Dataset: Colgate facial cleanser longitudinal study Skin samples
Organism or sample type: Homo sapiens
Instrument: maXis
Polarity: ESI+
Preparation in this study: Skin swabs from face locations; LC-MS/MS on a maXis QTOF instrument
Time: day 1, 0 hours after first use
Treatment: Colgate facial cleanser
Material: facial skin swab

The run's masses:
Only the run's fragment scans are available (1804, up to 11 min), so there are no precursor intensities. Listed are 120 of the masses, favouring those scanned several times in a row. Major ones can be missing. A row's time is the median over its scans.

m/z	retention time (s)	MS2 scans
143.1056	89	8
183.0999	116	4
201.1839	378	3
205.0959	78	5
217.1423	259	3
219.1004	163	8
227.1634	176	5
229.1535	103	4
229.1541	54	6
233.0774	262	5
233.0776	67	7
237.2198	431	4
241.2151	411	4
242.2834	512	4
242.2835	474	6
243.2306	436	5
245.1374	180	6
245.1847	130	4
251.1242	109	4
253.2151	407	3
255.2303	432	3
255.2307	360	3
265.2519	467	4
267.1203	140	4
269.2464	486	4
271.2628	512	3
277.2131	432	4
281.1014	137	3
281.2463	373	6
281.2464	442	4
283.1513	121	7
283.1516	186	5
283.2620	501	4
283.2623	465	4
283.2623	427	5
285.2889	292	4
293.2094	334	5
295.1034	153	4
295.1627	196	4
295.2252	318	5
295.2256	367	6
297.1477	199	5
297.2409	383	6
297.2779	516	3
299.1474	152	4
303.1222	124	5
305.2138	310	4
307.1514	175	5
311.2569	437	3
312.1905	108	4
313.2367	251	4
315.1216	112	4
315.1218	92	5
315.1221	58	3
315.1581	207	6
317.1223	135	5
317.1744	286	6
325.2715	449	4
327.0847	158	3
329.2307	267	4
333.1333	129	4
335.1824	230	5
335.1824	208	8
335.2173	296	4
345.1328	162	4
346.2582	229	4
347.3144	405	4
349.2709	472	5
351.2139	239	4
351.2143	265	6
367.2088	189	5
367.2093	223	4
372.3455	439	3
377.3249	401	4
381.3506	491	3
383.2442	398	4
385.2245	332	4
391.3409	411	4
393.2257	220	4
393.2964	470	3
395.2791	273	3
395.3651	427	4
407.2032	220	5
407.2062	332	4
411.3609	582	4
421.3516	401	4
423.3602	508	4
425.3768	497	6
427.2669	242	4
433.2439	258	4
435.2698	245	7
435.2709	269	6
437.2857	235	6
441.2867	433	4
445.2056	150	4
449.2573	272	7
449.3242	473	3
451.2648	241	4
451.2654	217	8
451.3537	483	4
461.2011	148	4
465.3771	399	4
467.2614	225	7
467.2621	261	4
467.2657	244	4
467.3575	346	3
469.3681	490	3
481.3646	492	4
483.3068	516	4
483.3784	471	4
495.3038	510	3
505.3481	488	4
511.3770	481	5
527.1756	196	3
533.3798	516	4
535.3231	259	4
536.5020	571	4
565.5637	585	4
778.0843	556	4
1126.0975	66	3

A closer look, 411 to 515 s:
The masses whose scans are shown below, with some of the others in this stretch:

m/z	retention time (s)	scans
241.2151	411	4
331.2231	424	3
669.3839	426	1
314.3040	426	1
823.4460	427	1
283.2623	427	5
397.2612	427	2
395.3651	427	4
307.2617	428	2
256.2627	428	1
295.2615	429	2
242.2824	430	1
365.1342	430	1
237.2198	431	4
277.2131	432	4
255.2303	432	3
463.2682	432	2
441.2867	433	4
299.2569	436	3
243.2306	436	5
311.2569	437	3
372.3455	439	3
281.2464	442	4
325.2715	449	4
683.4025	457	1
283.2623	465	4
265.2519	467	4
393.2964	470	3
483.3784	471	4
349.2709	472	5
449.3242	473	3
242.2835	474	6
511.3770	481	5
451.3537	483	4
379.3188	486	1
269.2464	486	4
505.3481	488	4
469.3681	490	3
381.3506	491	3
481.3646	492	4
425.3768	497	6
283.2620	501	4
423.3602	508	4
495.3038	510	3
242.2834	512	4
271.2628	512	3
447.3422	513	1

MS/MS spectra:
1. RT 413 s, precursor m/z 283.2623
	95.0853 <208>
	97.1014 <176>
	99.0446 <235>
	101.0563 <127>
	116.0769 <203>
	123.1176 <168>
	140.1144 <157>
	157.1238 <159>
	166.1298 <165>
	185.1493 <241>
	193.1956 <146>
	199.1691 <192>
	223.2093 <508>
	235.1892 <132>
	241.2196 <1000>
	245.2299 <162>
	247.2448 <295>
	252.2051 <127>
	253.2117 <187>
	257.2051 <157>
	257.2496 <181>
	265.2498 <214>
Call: Ion C18H35O2+, likely [M+H]+ of C18H34O2; structure open. Some main peaks are unassigned, so the spectrum may be mixed.

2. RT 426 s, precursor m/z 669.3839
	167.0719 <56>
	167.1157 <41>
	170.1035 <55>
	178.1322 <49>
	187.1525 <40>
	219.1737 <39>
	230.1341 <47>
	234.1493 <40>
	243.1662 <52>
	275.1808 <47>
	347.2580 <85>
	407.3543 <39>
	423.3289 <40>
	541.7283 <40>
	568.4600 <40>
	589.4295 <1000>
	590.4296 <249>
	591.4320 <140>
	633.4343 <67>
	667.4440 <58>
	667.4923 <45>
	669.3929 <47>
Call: Mass differences fit SO3 to 589.4295. [M+Na]+ of C30H62O12S; a weak lead is CCCCCCCCCCCCCCOCCOCCOCCOCCOCCOCCOCCOCCOS(=O)(=O)O or something close to it. A better scan would help confirm this.

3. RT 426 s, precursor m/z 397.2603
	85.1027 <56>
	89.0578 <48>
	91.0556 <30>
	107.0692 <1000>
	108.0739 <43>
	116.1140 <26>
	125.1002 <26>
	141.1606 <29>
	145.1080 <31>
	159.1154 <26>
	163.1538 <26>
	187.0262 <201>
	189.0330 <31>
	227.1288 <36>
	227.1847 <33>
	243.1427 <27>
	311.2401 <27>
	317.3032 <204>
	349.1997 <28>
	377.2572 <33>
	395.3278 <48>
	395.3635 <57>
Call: Mass differences fit SO3 to 317.3032. Tentative composition C19H41O6S+. A better scan would help confirm this.
Possible structures for C19H40O6S [M+H]+ (probability): 0.11 CCCCCCCCCCCC(CCS(=O)(=O)O)COCCOCCO; 0.89 not listed

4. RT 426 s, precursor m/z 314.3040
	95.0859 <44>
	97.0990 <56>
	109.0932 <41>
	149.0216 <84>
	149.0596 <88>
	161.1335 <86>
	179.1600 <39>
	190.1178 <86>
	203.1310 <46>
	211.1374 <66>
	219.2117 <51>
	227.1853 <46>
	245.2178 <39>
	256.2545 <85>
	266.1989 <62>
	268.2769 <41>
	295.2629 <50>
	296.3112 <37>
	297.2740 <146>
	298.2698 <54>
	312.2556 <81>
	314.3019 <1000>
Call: Tentative composition C19H40NO2+.

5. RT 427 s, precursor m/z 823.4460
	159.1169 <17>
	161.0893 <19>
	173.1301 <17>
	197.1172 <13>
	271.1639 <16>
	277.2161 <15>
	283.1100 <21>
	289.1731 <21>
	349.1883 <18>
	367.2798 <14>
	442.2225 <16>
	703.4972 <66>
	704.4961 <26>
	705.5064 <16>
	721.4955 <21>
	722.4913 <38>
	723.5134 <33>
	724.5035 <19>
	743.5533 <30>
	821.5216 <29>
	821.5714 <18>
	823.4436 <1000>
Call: Low-mass fragments fit 159.1169 C12H15+.

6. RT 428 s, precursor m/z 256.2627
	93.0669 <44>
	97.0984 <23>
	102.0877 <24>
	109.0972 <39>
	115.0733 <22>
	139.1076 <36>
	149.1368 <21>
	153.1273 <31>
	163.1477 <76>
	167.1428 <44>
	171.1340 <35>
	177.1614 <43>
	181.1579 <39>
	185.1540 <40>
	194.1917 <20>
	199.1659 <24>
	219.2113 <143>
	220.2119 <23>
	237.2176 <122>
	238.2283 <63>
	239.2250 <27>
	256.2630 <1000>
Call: Tentative composition C16H34NO+.

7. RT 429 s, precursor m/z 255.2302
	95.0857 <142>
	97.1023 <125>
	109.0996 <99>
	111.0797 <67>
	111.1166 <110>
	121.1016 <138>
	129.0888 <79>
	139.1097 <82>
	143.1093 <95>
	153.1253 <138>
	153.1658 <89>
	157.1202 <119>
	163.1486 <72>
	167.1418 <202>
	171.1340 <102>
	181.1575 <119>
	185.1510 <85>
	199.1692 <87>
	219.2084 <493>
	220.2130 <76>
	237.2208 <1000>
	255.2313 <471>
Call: Mass differences fit H2O to 237.2208, 2 H2O to 219.2084. Composition C16H31O2+; not identified further. A better scan would help confirm this.
Possible structures for C16H30O2 [M+H]+ (probability): 0.12 5-hexadecanolide, CCCCCCCCCCCC1CCCC(=O)O1; 0.04 5-Dodecyldihydro-2(3H)-furanone, CCCCCCCCCCCCC1CCC(=O)O1; 0.84 not listed

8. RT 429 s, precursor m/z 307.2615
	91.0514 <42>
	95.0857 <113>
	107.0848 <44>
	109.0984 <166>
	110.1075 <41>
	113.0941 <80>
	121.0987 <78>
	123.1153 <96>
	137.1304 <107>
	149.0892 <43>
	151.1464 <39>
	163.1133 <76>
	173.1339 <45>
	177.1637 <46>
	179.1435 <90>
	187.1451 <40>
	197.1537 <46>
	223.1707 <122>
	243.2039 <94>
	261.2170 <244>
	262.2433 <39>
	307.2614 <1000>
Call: Composition C20H35O2+; not identified further.

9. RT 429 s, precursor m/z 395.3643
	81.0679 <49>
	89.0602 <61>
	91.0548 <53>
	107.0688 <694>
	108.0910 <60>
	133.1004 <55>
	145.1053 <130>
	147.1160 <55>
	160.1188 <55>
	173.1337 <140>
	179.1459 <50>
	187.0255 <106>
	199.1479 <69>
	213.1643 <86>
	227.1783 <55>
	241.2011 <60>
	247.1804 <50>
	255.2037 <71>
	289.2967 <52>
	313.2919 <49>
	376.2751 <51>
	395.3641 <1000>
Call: Tentative composition C29H47+. A better scan would help confirm this.

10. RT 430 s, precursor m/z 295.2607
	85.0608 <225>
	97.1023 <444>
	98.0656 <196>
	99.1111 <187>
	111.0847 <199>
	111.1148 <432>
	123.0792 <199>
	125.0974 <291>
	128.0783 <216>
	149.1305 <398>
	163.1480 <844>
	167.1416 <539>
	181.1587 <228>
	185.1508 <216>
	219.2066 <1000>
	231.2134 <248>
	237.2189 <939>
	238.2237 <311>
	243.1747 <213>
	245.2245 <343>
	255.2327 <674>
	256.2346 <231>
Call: Tentative composition C19H35O2+. A better scan would help confirm this. Some main peaks are unassigned, so the spectrum may be mixed.

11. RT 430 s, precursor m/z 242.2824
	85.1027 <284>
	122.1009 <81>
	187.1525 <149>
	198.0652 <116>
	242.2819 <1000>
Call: Composition C16H36N+; not identified further. A better scan would help confirm this.

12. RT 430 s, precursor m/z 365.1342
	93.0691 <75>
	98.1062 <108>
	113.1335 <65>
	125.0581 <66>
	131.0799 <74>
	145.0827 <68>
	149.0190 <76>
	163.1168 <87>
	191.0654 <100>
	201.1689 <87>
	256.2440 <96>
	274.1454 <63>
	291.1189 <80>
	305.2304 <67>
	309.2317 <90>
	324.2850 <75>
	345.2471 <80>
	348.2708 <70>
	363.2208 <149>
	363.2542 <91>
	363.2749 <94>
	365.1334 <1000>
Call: Tentative composition C20H22NaO5+. Another ion of the same compound would help confirm this.

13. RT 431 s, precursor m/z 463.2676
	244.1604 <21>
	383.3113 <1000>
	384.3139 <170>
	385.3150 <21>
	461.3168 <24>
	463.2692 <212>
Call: Mass differences fit SO3 to 383.3113. [M+Na]+ of C21H44O7S; a weak lead is 2-[2-(2-pentadecoxyethoxy)ethoxy]ethyl hydrogen sulfate, CCCCCCCCCCCCCCCOCCOCCOCCOS(=O)(=O)O or something close to it. A better scan would help confirm this.

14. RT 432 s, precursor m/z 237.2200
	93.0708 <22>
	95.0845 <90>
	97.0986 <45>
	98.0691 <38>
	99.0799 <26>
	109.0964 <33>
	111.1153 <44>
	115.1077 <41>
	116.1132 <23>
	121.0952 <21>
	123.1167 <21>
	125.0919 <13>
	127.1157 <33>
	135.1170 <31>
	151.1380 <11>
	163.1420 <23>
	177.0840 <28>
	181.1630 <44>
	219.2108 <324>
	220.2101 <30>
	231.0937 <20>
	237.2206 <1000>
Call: Mass differences fit H2O to 219.2108. Ion C16H29O+, likely [M+H]+ of C16H28O; structure open.
Possible structures for C16H30O2 [M+H-H2O]+ (probability): 0.08 5-Dodecyldihydro-2(3H)-furanone, CCCCCCCCCCCCC1CCC(=O)O1; 0.92 not listed

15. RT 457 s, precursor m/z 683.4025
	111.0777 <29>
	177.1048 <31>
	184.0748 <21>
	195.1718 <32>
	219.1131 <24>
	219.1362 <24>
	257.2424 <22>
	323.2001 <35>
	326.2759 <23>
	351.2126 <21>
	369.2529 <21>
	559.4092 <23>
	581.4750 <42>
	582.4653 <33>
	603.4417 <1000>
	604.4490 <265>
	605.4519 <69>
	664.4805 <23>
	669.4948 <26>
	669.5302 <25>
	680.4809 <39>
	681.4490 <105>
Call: Ion C31H64NaO12S+, likely [M+Na]+ of C31H64O12S; structure open. A better scan would help confirm this.
Possible structures for C31H64O12S [M+Na]+ (probability): 0.15 CCCCCCCCCCCCCCCOCCOCCOCCOCCOCCOCCOCCOCCOS(=O)(=O)O (in silico); 0.85 not listed

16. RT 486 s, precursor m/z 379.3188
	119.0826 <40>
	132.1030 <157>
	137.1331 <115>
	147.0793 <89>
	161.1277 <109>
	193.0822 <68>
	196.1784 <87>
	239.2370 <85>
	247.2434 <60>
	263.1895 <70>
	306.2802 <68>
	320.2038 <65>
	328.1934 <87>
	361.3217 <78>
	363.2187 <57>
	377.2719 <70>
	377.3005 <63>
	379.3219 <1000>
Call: Tentative composition C24H43O3+. Another ion of the same compound would help confirm this.

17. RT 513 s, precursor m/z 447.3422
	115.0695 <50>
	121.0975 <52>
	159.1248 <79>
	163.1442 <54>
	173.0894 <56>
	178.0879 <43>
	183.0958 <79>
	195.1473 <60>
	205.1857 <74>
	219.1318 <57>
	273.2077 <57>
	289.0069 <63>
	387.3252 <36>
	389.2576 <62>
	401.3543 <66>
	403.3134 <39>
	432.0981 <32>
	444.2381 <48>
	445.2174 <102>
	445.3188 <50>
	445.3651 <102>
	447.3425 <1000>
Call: Tentative composition C26H48NaO4+. Another ion of the same compound would help confirm this.

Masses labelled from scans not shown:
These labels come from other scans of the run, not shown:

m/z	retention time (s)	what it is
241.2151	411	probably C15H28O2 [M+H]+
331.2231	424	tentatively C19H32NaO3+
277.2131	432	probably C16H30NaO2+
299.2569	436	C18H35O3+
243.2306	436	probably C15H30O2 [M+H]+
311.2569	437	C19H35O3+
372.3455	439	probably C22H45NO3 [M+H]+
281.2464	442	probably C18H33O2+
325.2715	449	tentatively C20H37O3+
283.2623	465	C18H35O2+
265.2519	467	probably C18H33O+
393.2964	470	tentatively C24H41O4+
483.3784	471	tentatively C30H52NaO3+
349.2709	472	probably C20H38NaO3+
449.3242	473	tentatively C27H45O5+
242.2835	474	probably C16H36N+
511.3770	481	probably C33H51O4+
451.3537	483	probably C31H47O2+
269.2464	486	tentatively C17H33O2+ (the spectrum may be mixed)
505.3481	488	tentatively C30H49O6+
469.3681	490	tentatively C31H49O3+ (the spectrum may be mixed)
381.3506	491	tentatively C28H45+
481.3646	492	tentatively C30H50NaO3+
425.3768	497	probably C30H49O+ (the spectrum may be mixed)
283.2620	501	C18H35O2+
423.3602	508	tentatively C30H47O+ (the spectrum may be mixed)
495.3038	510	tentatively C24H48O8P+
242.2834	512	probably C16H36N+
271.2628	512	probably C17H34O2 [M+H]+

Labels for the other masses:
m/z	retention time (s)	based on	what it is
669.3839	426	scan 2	tentatively CCCCCCCCCCCCCCOCCOCCOCCOCCOCCOCCOCCOCCOS(=O)(=O)O or an isomer, C30H62O12S [M+Na]+, usually a lab contaminant
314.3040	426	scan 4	tentatively C19H40NO2+
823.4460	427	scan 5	unassigned
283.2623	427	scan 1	probably C18H34O2 [M+H]+ (the spectrum may be mixed)
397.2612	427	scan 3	tentatively C19H41O6S+
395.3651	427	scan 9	tentatively C29H47+
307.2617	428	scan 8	probably C20H35O2+
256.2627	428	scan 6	tentatively C16H34NO+
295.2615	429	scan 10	tentatively C19H35O2+ (the spectrum may be mixed)
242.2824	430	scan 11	probably C16H36N+
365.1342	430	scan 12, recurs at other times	tentatively C20H22NaO5+ (perhaps background, or a peak's tail)
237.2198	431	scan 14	probably C16H28O [M+H]+
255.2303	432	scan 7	probably C16H31O2+
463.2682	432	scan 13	tentatively 2-[2-(2-pentadecoxyethoxy)ethoxy]ethyl hydrogen sulfate or an isomer, C21H44O7S [M+Na]+, usually a lab contaminant
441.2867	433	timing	probably [M+H]+ of the molecule that gives 463.2682 (C21H44O7S), usually a lab contaminant
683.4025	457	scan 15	probably C31H64O12S [M+Na]+
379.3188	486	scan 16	tentatively C24H43O3+
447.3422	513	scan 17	tentatively C26H48NaO4+

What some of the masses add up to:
- At 432 s, 2 masses probably come from one molecule, tentatively 2-[2-(2-pentadecoxyethoxy)ethoxy]ethyl hydrogen sulfate or an isomer (C21H44O7S), usually a lab contaminant: 463.2682 [M+Na]+ and 441.2867 [M+H]+.